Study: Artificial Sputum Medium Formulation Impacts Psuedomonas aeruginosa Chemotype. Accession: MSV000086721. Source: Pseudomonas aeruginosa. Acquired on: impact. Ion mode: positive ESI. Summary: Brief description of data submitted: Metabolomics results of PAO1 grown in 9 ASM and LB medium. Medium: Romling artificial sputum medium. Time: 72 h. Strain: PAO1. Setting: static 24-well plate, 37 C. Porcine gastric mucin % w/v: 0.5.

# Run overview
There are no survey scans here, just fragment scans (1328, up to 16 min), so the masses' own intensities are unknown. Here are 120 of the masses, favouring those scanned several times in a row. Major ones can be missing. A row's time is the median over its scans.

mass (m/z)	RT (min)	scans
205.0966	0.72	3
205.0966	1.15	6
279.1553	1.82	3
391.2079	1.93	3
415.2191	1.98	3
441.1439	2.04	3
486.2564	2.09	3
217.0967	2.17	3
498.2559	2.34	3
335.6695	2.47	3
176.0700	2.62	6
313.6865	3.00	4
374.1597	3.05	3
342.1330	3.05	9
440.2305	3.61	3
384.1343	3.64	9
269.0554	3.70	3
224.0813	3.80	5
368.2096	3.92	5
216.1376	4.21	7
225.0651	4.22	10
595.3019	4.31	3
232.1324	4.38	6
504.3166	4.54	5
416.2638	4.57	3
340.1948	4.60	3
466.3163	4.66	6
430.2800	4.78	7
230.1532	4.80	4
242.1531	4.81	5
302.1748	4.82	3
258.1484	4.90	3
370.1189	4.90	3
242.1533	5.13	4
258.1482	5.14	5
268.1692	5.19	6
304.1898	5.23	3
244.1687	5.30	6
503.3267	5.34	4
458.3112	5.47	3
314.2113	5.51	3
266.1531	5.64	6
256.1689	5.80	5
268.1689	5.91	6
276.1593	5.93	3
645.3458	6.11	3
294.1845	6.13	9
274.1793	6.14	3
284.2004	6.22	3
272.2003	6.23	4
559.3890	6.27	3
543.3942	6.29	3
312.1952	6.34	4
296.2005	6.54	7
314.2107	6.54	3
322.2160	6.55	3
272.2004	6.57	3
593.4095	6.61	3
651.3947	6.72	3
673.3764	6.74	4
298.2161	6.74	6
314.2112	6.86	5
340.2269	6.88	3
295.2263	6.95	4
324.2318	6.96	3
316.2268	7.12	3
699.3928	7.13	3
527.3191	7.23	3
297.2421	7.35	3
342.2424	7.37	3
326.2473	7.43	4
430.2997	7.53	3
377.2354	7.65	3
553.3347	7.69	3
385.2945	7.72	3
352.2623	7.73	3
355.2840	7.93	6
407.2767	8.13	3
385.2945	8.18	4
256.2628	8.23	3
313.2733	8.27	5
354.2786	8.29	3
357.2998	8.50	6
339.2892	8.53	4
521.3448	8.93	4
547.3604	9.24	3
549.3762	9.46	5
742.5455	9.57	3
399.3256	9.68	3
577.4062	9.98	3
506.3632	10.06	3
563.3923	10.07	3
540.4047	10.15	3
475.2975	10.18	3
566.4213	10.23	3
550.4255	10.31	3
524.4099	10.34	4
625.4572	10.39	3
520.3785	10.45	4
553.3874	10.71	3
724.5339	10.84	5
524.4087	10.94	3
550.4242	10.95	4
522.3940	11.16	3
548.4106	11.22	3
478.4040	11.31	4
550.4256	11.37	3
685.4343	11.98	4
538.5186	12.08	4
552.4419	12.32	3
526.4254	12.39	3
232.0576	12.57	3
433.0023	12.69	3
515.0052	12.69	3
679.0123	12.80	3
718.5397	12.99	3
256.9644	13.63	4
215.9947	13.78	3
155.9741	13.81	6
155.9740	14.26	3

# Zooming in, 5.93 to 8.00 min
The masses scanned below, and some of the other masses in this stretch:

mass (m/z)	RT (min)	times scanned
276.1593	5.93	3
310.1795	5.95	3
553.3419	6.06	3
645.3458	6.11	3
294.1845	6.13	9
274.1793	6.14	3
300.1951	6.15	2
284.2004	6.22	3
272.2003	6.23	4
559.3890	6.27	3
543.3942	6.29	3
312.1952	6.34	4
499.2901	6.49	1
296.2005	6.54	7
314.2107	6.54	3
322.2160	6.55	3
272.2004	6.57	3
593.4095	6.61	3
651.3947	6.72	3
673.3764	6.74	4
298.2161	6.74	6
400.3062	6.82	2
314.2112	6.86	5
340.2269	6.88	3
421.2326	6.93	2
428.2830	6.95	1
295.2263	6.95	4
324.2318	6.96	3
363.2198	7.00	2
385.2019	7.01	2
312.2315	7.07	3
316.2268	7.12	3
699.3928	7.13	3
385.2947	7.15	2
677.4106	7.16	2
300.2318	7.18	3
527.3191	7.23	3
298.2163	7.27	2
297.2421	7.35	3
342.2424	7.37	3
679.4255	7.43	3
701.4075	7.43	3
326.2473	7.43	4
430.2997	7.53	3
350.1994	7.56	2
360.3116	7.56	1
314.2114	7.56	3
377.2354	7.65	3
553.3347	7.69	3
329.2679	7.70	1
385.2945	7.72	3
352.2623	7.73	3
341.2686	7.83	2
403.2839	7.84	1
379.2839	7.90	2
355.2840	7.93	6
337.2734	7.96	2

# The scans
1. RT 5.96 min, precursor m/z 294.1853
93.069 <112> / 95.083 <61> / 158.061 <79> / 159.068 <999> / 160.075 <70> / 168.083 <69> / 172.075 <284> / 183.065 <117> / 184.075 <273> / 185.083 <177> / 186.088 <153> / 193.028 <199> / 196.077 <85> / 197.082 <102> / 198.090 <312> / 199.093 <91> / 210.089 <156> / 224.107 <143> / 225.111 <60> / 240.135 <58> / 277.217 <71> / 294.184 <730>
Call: Ion formula probably C20H24NO+. This scan alone may not settle the call. (p = 0.68).
Peak assignments: 93.069 = C7H9+ | 158.061 = C10H8NO+ | 159.068 = C10H9NO+• | 160.075 = C10H10NO+ | 172.075 = C11H10NO+ | 185.083 = C12H11NO+• | 197.082 = C13H11NO+• | 224.107 = C15H14NO+ | 294.184 = C20H24NO+ precursor

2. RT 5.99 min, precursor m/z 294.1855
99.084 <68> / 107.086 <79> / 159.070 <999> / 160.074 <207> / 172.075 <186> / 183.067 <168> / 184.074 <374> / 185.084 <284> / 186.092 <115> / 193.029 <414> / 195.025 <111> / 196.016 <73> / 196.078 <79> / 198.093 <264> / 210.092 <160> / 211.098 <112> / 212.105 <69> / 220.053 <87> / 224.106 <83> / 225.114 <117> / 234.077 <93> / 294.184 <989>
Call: Small ions: 107.086 C8H11+.

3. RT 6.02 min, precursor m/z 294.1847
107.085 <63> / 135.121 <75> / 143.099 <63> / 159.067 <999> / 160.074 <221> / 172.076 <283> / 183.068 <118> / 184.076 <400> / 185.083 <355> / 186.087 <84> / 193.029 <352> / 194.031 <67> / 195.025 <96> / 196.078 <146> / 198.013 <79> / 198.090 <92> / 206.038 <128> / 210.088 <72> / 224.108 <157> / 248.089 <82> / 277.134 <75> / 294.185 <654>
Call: Formula candidates: C20H24NO+, score 0.93. The first would be C20H23NO as [M+H]+. Under C20H24NO+: assigned ions: 224.108 C15H14NO+, 198.090 C13H12NO+, 184.076 C12H10NO+, 172.076 C11H10NO+, 107.085 C8H11+.

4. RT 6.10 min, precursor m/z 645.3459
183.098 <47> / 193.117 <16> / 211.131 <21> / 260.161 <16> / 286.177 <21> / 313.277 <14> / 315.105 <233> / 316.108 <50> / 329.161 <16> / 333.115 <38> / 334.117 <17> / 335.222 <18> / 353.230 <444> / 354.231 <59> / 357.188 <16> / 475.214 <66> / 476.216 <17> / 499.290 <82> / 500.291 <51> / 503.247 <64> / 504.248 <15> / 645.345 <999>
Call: C30H54NaO13+; most likely C30H54O13 as [M+Na]+. No structure assigned. (p = 0.79).
Ranked candidates for C30H54O13 [M+Na]+: CCCCCCCC(CC(=O)O)OC(=O)CC(CCCCC)OC1OC(C)C(O)C(O)C1OC1OC(C)C(O)C(O)C1O, p=0.39 | CCCCCCCC(CC(=O)OC(CCCCC)CC(=O)O)OC1OC(C)C(O)C(O)C1OC1OC(C)C(O)C(O)C1O, p=0.05 | something else, p=0.56
Peak assignments: 183.098 = C8H16NaO3+ | 211.131 = C10H20NaO3+ | 315.105 = C12H20NaO8+ | 333.115 = C12H22NaO9+ | 475.214 = C20H36NaO11+ | 645.345 = C30H54NaO13+ precursor

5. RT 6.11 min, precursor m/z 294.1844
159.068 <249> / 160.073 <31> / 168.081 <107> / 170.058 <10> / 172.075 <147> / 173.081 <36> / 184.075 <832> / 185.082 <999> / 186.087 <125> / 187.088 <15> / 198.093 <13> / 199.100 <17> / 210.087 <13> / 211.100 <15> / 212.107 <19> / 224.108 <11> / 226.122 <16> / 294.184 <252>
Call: Level 4: C20H23NO | [M+H]+.
Peak assignments: 159.068 = C10H9NO+• | 168.081 = C12H10N+ | 172.075 = C11H10NO+ | 184.075 = C12H10NO+ | 185.082 = C12H11NO+• | 294.184 = C20H24NO+ precursor

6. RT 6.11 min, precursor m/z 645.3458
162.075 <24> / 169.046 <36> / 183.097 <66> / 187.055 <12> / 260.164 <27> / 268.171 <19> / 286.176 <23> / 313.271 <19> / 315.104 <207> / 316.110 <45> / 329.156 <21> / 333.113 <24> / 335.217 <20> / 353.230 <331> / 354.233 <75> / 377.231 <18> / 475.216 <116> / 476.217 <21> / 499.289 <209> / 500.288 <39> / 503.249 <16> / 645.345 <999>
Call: C30H54NaO13+; most likely C30H54O13 as [M+Na]+. No structure assigned. (p = 0.79).
Ranked candidates for C30H54O13 [M+Na]+: CCCCCCCC(CC(=O)O)OC(=O)CC(CCCCC)OC1OC(C)C(O)C(O)C1OC1OC(C)C(O)C(O)C1O, p=0.39 | CCCCCCCC(CC(=O)OC(CCCCC)CC(=O)O)OC1OC(C)C(O)C(O)C1OC1OC(C)C(O)C(O)C1O, p=0.05 | something else, p=0.56
Peak assignments: 169.046 = C6H10NaO4+ | 315.104 = C12H20NaO8+ | 329.156 = C14H26NaO7+ | 333.113 = C21H17O4+ | 353.230 = C18H34NaO5+ | 377.231 = C20H34NaO5+ | 503.249 = C24H39O11+ | 645.345 = C30H54NaO13+ precursor

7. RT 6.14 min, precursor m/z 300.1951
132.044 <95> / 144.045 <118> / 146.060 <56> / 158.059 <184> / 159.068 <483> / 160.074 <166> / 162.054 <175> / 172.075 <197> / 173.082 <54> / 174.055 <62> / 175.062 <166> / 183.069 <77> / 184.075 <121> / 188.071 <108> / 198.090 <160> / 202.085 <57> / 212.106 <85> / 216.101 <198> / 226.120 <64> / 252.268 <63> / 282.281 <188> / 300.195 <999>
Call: Level 3: related to the [M+H]+ ion of a known compound, CCCCCC=CCc1c(C)c(O)c2ccccc2[n+]1[O-], with +CH2 (+14.0157 Da). Likely C19H25NO2, observed as [M+H]+. The formula is firmer than the structure.
Peak assignments: 132.044 = C8H6NO+ | 144.045 = C9H6NO+ | 146.060 = C9H8NO+ | 158.059 = C10H8NO+ | 159.068 = C10H9NO+• | 162.054 = C9H8NO2+ | 172.075 = C11H10NO+ | 174.055 = C10H8NO2+ | 175.062 = C10H9NO2+• | 188.071 = C11H10NO2+ | 198.090 = C13H12NO+ | 202.085 = C12H12NO2+ | 212.106 = C14H14NO+ | 216.101 = C13H14NO2+ | 300.195 = C19H26NO2+ precursor

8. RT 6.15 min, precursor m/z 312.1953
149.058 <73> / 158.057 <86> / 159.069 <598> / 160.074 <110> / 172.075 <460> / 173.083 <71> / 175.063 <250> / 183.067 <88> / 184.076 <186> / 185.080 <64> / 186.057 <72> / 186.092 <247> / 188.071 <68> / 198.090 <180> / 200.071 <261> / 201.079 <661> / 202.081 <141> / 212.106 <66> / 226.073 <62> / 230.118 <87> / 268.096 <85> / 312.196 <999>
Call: Ion formula probably C20H26NO2+. This scan alone may not settle the call. (p = 0.77).
Peak assignments: 172.075 = C11H10NO+ | 173.083 = C11H11NO+• | 175.063 = C10H9NO2+• | 183.067 = C12H9NO+• | 184.076 = C12H10NO+ | 188.071 = C11H10NO2+ | 198.090 = C13H12NO+ | 200.071 = C12H10NO2+ | 201.079 = C12H11NO2+• | 212.106 = C14H14NO+ | 230.118 = C14H16NO2+ | 312.196 = C20H26NO2+ precursor

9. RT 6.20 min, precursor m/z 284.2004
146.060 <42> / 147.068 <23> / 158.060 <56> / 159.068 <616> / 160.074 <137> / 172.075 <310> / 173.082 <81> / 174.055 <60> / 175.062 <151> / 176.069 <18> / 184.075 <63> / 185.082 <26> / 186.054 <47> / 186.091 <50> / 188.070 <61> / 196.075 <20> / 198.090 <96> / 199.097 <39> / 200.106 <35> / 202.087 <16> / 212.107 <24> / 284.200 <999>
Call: C19H26NO+; most likely C19H25NO as [M+H]+. No structure assigned. (p = 0.89).
Ranked candidates for C19H25NO [M+H]+: CCCCCCCC=CCc1cc(=O)c2ccccc2[nH]1 (in silico), p=0.10 | something else, p=0.90
Peak assignments: 146.060 = C9H8NO+ | 158.060 = C10H8NO+ | 159.068 = C10H9NO+• | 172.075 = C11H10NO+ | 184.075 = C12H10NO+ | 186.091 = C12H12NO+ | 198.090 = C13H12NO+ | 200.106 = C13H14NO+ | 284.200 = C19H26NO+ precursor

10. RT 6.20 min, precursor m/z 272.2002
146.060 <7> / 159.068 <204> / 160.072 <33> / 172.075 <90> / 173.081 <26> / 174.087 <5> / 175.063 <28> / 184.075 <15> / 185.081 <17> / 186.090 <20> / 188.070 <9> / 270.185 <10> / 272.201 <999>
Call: [M+H]+ of C18H25NO; best candidate, uncertain: 2-Nonylquinolin-4(1h)-One, CCCCCCCCCc1cc(=O)c2ccccc2[nH]1. (p = 0.64).
Ranked candidates for C18H25NO [M+H]+: 2-Nonylquinolin-4(1h)-One, CCCCCCCCCc1cc(=O)c2ccccc2[nH]1, p=0.64 | 3-methyl-2-octyl-1H-quinolin-4-one, CCCCCCCCc1[nH]c2ccccc2c(=O)c1C, p=0.04 | something else, p=0.32
Peak assignments: 159.068 = C10H9NO+• | 172.075 = C11H10NO+ | 272.201 = C18H26NO+ precursor

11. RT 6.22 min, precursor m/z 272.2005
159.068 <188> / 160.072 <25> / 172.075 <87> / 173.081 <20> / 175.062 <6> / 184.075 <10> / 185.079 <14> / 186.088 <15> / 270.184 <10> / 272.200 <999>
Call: Likely 2-Nonylquinolin-4(1h)-One, CCCCCCCCCc1cc(=O)c2ccccc2[nH]1 or a close isomer (C18H25NO, [M+H]+). (p = 0.83).
Ranked candidates for C18H25NO [M+H]+: 2-Nonylquinolin-4(1h)-One, CCCCCCCCCc1cc(=O)c2ccccc2[nH]1, p=0.32 | 3-methyl-2-octyl-1H-quinolin-4-one, CCCCCCCCc1[nH]c2ccccc2c(=O)c1C, p=0.04 | something else, p=0.64
Peak assignments: 159.068 = C10H9NO+• | 172.075 = C11H10NO+ | 272.200 = C18H26NO+ precursor

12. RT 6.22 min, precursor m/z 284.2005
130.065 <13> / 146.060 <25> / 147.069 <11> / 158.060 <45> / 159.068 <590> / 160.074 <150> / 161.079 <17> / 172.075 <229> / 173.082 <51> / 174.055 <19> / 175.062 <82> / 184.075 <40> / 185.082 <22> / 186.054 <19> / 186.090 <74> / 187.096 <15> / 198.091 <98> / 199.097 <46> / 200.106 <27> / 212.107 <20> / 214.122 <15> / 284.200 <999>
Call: C19H26NO+; most likely C19H25NO as [M+H]+. No structure assigned. (p = 0.89). Likely class: Quinolines and derivatives.
Ranked candidates for C19H25NO [M+H]+: CCCCCCCC=CCc1cc(=O)c2ccccc2[nH]1 (in silico), p=0.10 | something else, p=0.90
Peak assignments: 146.060 = C9H8NO+ | 158.060 = C10H8NO+ | 159.068 = C10H9NO+• | 172.075 = C11H10NO+ | 184.075 = C12H10NO+ | 186.090 = C12H12NO+ | 198.091 = C13H12NO+ | 200.106 = C13H14NO+ | 284.200 = C19H26NO+ precursor

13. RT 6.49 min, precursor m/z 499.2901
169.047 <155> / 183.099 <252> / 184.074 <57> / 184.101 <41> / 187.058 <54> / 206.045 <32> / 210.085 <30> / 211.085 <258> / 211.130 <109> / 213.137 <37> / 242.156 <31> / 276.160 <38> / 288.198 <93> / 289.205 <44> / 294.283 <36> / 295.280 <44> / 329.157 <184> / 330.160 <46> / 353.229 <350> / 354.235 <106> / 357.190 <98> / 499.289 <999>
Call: Not annotated.

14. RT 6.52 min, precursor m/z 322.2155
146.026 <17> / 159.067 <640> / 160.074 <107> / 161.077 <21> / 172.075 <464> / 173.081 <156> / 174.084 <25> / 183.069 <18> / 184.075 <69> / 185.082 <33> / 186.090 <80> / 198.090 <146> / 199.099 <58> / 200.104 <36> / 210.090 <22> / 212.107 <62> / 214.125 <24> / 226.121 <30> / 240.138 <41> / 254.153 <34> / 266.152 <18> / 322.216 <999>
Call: Ion formula probably C22H28NO+. (p = 0.58).
Ranked candidates for C22H27NO [M+H]+: CCC=CCC=CCC=CCCCc1cc(=O)c2ccccc2[nH]1 (in silico), p=0.21 | something else, p=0.79
Peak assignments: 159.067 = C10H9NO+• | 172.075 = C11H10NO+ | 184.075 = C12H10NO+ | 186.090 = C12H12NO+ | 198.090 = C13H12NO+ | 212.107 = C14H14NO+ | 240.138 = C16H18NO+ | 254.153 = C17H20NO+ | 322.216 = C22H28NO+ precursor

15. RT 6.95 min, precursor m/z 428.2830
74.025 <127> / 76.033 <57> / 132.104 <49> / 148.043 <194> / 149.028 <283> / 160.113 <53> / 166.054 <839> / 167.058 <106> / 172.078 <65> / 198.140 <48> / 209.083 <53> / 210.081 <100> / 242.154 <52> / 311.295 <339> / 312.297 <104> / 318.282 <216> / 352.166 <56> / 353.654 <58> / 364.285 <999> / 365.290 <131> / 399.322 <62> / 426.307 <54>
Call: C23H42NO4S+; most likely C23H41NO4S as [M+H]+. No structure assigned. (p = 0.77).
Peak assignments: 148.043 = C5H10NO2S+ | 149.028 = C8H7NS+• | 166.054 = C5H12NO3S+ | 172.078 = C8H14NOS+ | 311.295 = C20H39O2+ | 364.285 = C22H38NO3+

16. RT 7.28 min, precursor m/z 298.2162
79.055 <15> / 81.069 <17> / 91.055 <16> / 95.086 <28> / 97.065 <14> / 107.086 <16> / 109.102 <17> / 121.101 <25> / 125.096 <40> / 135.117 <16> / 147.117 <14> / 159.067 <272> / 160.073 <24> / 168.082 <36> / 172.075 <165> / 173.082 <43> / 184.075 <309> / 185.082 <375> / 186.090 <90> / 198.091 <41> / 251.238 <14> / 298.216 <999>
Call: Formula C20H27NO ([M+H]+), rings plus double bonds: 8. No structure assigned.
Peak assignments: 81.069 = C6H9+ | 91.055 = C7H7+ | 95.086 = C7H11+ | 121.101 = C9H13+ | 125.096 = C8H13O+ | 135.117 = C10H15+ | 159.067 = C10H9NO+• | 168.082 = C12H10N+ | 172.075 = C11H10NO+ | 184.075 = C12H10NO+ | 185.082 = C12H11NO+• | 198.091 = C13H12NO+ | 298.216 = C20H28NO+ precursor

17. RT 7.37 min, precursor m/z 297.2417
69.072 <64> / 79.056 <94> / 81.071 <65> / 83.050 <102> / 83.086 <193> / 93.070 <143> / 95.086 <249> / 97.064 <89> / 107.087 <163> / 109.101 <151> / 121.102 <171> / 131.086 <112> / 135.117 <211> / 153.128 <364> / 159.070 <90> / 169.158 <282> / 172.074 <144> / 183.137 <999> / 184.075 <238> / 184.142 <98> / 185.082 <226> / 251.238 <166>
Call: The ion is C18H33O3+. (p = 1.00).
Peak assignments: 83.086 = C6H11+ | 93.070 = C7H9+ | 97.064 = C6H9O+ | 109.101 = C8H13+ | 121.102 = C9H13+ | 131.086 = C10H11+ | 135.117 = C10H15+ | 153.128 = C10H17O+ | 169.158 = C11H21O+ | 183.137 = C11H19O2+

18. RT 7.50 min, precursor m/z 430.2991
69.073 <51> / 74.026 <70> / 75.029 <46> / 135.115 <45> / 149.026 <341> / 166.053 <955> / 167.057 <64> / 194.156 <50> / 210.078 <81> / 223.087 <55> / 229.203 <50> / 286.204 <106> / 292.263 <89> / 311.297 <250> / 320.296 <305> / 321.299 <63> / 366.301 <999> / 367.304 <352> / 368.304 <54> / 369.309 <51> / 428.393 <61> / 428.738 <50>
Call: C23H44NO4S+; most likely C23H43NO4S as [M+H]+. No structure assigned. (p = 0.93). Likely class: Carboxylic acids and derivatives.
Peak assignments: 149.026 = C5H9O3S+ | 166.053 = C5H12NO3S+ | 292.263 = C19H34NO+ | 320.296 = C21H38NO+ | 366.301 = C22H40NO3+

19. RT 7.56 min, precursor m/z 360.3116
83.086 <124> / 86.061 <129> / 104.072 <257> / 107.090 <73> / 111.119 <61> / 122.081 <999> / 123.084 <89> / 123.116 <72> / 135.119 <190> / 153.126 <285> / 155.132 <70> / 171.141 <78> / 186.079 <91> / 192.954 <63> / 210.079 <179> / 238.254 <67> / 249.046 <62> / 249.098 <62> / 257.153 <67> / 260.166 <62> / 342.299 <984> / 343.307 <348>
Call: Ion formula probably C20H42NO4+. (p = 0.60).
Peak assignments: 83.086 = C6H11+ | 122.081 = C4H12NO3+ | 123.116 = C9H15+ | 153.126 = C10H17O+ | 238.254 = C16H32N+ | 342.299 = C20H40NO3+

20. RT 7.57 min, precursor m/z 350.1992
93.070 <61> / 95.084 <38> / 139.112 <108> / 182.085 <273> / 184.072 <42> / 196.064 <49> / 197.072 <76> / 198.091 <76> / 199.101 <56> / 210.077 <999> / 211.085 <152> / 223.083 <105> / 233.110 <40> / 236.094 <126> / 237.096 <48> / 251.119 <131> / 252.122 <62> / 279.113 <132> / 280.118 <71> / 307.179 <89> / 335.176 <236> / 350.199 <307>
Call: Small ions: 139.112 C9H15O+, 93.070 C7H9+.

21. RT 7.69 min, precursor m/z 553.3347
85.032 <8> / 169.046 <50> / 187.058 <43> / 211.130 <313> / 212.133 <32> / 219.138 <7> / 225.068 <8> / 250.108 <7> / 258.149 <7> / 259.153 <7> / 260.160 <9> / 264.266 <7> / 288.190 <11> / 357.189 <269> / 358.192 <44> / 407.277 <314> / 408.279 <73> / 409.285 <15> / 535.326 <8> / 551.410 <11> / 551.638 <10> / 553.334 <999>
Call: C28H50NaO9+; most likely C28H50O9 as [M+Na]+. No structure assigned. (p = 0.99). Likely class: Fatty Acyls.
Ranked candidates for C28H50O9 [M+Na]+: CCCCCCC=CCC(CC(=O)OC(CCCCCCC)CC(=O)O)OC1OC(C)C(O)C(O)C1O, p=0.12 | CCCCCCCC=CC(CC(=O)O)OC(=O)CC(CCCCCCC)OC1OC(C)C(O)C(O)C1O (in silico), p=0.11 | something else, p=0.77
Peak assignments: 187.058 = C6H12NaO5+ | 211.130 = C10H20NaO3+ | 407.277 = C22H40NaO5+ | 553.334 = C28H50NaO9+ precursor

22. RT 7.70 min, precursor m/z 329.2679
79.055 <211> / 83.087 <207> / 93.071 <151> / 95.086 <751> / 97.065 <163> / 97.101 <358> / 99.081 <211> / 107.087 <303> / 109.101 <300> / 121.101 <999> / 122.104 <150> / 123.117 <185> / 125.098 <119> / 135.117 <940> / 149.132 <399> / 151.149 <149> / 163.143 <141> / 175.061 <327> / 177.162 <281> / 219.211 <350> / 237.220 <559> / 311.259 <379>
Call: C19H37O4+; most likely C19H36O4 as [M+H]+. No structure assigned. (p = 0.96).
Peak assignments: 79.055 = C6H7+ | 95.086 = C7H11+ | 97.065 = C6H9O+ | 97.101 = C7H13+ | 109.101 = C8H13+ | 121.101 = C9H13+ | 123.117 = C9H15+ | 135.117 = C10H15+ | 149.132 = C11H17+ | 219.211 = C16H27+ | 311.259 = C19H35O3+

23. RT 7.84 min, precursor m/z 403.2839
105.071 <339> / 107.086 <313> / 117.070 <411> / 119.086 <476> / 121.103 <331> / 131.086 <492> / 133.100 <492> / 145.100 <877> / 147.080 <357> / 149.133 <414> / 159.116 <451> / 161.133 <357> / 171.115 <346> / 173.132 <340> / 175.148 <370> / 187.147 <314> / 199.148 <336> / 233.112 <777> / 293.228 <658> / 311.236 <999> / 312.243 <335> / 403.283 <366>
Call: The ion is C25H39O4+. (p = 0.96).
Peak assignments: 107.086 = C8H11+ | 117.070 = C9H9+ | 119.086 = C9H11+ | 131.086 = C10H11+ | 133.100 = C10H13+ | 145.100 = C11H13+ | 147.080 = C10H11O+ | 149.133 = C11H17+ | 159.116 = C12H15+ | 161.133 = C12H17+ | 173.132 = C13H17+ | 175.148 = C13H19+ | 187.147 = C14H19+ | 199.148 = C15H19+ | 311.236 = C22H31O+ | 403.283 = C25H39O4+ precursor

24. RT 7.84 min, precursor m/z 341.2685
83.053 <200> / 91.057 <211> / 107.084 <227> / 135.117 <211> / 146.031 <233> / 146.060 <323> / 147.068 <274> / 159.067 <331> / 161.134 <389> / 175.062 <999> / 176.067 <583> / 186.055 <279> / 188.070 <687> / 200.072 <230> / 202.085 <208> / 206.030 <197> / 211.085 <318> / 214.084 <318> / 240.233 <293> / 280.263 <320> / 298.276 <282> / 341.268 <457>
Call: Small ions: 135.117 C10H15+.

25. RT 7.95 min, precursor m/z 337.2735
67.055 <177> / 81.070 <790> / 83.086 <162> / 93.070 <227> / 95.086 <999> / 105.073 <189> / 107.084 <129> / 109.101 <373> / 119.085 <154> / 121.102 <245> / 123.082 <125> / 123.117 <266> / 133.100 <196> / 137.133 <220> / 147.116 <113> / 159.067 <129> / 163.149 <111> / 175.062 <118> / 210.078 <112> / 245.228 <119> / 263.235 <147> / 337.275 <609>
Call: The ion is C21H37O3+. (p = 1.00).
Peak assignments: 67.055 = C5H7+ | 81.070 = C6H9+ | 83.086 = C6H11+ | 93.070 = C7H9+ | 95.086 = C7H11+ | 107.084 = C8H11+ | 109.101 = C8H13+ | 119.085 = C9H11+ | 123.117 = C9H15+ | 133.100 = C10H13+ | 137.133 = C10H17+ | 147.116 = C11H15+ | 337.275 = C21H37O3+ precursor

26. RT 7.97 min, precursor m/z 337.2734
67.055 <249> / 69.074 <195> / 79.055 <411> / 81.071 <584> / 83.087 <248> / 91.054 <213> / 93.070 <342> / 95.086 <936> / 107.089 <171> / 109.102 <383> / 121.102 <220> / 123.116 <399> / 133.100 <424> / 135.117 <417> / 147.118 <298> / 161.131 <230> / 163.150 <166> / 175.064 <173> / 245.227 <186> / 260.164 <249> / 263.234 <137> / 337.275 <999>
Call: The ion is C21H37O3+. (p = 0.99).
Ranked candidates for C21H36O3 [M+H]+: Pregnanetriol, CC(O)C1(O)CCC2C3CCC4CC(O)CCC4(C)C3CCC21C, p=0.38 | oxiran-2-ylmethyl (9Z,12Z)-octadeca-9,12-dienoate, CCCCCC=CCC=CCCCCCCCC(=O)OCC1CO1, p=0.05 | C=C1CCC2C(C)(C(=O)OC)CCCC2(C)C1CCC(C)CCO, p=0.04 | something else, p=0.53
Peak assignments: 79.055 = C6H7+ | 91.054 = C7H7+ | 93.070 = C7H9+ | 95.086 = C7H11+ | 109.102 = C8H13+ | 121.102 = C9H13+ | 123.116 = C9H15+ | 133.100 = C10H13+ | 135.117 = C10H15+ | 245.227 = C18H29+ | 337.275 = C21H37O3+ precursor

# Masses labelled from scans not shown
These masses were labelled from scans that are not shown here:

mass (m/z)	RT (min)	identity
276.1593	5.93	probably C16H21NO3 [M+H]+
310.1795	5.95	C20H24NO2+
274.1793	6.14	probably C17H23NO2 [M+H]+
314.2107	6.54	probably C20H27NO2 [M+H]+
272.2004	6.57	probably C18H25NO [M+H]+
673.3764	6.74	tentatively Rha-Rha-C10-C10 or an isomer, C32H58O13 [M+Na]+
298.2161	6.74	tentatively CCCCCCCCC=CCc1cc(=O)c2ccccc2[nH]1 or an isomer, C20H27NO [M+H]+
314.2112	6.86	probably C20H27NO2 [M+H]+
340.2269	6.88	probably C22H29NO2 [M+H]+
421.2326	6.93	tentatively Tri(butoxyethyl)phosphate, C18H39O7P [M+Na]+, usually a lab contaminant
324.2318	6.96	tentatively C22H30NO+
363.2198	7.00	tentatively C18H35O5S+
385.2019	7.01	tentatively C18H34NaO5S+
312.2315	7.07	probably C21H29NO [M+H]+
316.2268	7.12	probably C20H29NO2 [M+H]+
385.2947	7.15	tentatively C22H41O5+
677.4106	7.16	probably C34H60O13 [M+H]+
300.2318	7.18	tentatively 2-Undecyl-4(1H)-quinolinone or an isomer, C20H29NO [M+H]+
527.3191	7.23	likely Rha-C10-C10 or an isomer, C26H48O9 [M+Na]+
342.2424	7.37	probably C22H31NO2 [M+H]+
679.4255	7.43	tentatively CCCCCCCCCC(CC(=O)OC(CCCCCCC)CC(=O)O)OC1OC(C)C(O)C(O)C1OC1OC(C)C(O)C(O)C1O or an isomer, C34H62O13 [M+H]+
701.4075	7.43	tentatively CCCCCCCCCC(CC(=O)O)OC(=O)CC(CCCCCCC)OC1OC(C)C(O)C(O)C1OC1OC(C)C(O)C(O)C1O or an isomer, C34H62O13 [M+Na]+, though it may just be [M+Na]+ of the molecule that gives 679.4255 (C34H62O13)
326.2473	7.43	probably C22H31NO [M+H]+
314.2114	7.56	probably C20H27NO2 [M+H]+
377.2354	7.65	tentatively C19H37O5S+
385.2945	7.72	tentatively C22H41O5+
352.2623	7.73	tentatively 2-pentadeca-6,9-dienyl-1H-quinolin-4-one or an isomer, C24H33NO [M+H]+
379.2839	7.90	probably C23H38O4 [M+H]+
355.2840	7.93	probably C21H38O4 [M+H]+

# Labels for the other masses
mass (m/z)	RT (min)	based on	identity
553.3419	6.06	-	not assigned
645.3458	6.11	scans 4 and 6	probably C30H54O13 [M+Na]+
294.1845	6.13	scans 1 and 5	probably C20H23NO [M+H]+
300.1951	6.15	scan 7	probably C19H25NO2 [M+H]+
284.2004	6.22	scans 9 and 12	probably C19H25NO [M+H]+
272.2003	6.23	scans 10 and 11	likely 2-Nonylquinolin-4(1h)-One or an isomer, C18H25NO [M+H]+
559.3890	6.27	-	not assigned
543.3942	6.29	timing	probably [2M+H]+ of the molecule that gives 272.2003 (likely 2-Nonylquinolin-4(1h)-One or an isomer)
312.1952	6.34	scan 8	tentatively C20H26NO2+
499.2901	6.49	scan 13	not assigned
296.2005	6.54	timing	probably [M+H-H2O]+ of the molecule that gives 314.2107 (C20H27NO2)
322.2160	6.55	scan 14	tentatively C22H28NO+
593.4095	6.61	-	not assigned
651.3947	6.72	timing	probably [M+H]+ of the molecule that gives 673.3764 (tentatively Rha-Rha-C10-C10 or an isomer)
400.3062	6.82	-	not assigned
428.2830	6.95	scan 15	probably C23H41NO4S [M+H]+
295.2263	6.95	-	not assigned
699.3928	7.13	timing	probably [M+Na]+ of the molecule that gives 677.4106 (C34H60O13)
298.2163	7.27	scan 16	probably C20H27NO [M+H]+
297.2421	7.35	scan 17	C18H33O3+
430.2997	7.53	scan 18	probably C23H43NO4S [M+H]+
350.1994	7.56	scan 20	not assigned
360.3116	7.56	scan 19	tentatively C20H42NO4+
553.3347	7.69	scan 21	probably C28H50O9 [M+Na]+
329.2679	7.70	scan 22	probably C19H36O4 [M+H]+
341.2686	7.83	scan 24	not assigned
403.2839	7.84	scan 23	C25H39O4+
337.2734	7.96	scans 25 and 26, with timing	probably [M+H-H2O]+ of the molecule that gives 355.2840 (C21H38O4)

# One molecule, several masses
- At 6.23 min, 2 masses probably come from one molecule, likely 2-Nonylquinolin-4(1h)-One or an isomer (C18H25NO): 272.2003 [M+H]+ and 543.3942 [2M+H]+.
- At 6.54 min, 2 masses probably come from one molecule, C20H27NO2: 314.2107 [M+H]+ and 296.2005 [M+H-H2O]+.
- At 6.74 min, 2 masses probably come from one molecule, tentatively Rha-Rha-C10-C10 or an isomer (C32H58O13): 673.3764 [M+Na]+ and 651.3947 [M+H]+.
- At 7.16 min, 2 masses probably come from one molecule, C34H60O13: 677.4106 [M+H]+ and 699.3928 [M+Na]+.
- At 7.93 min, 2 masses probably come from one molecule, C21H38O4: 355.2840 [M+H]+ and 337.2734 [M+H-H2O]+.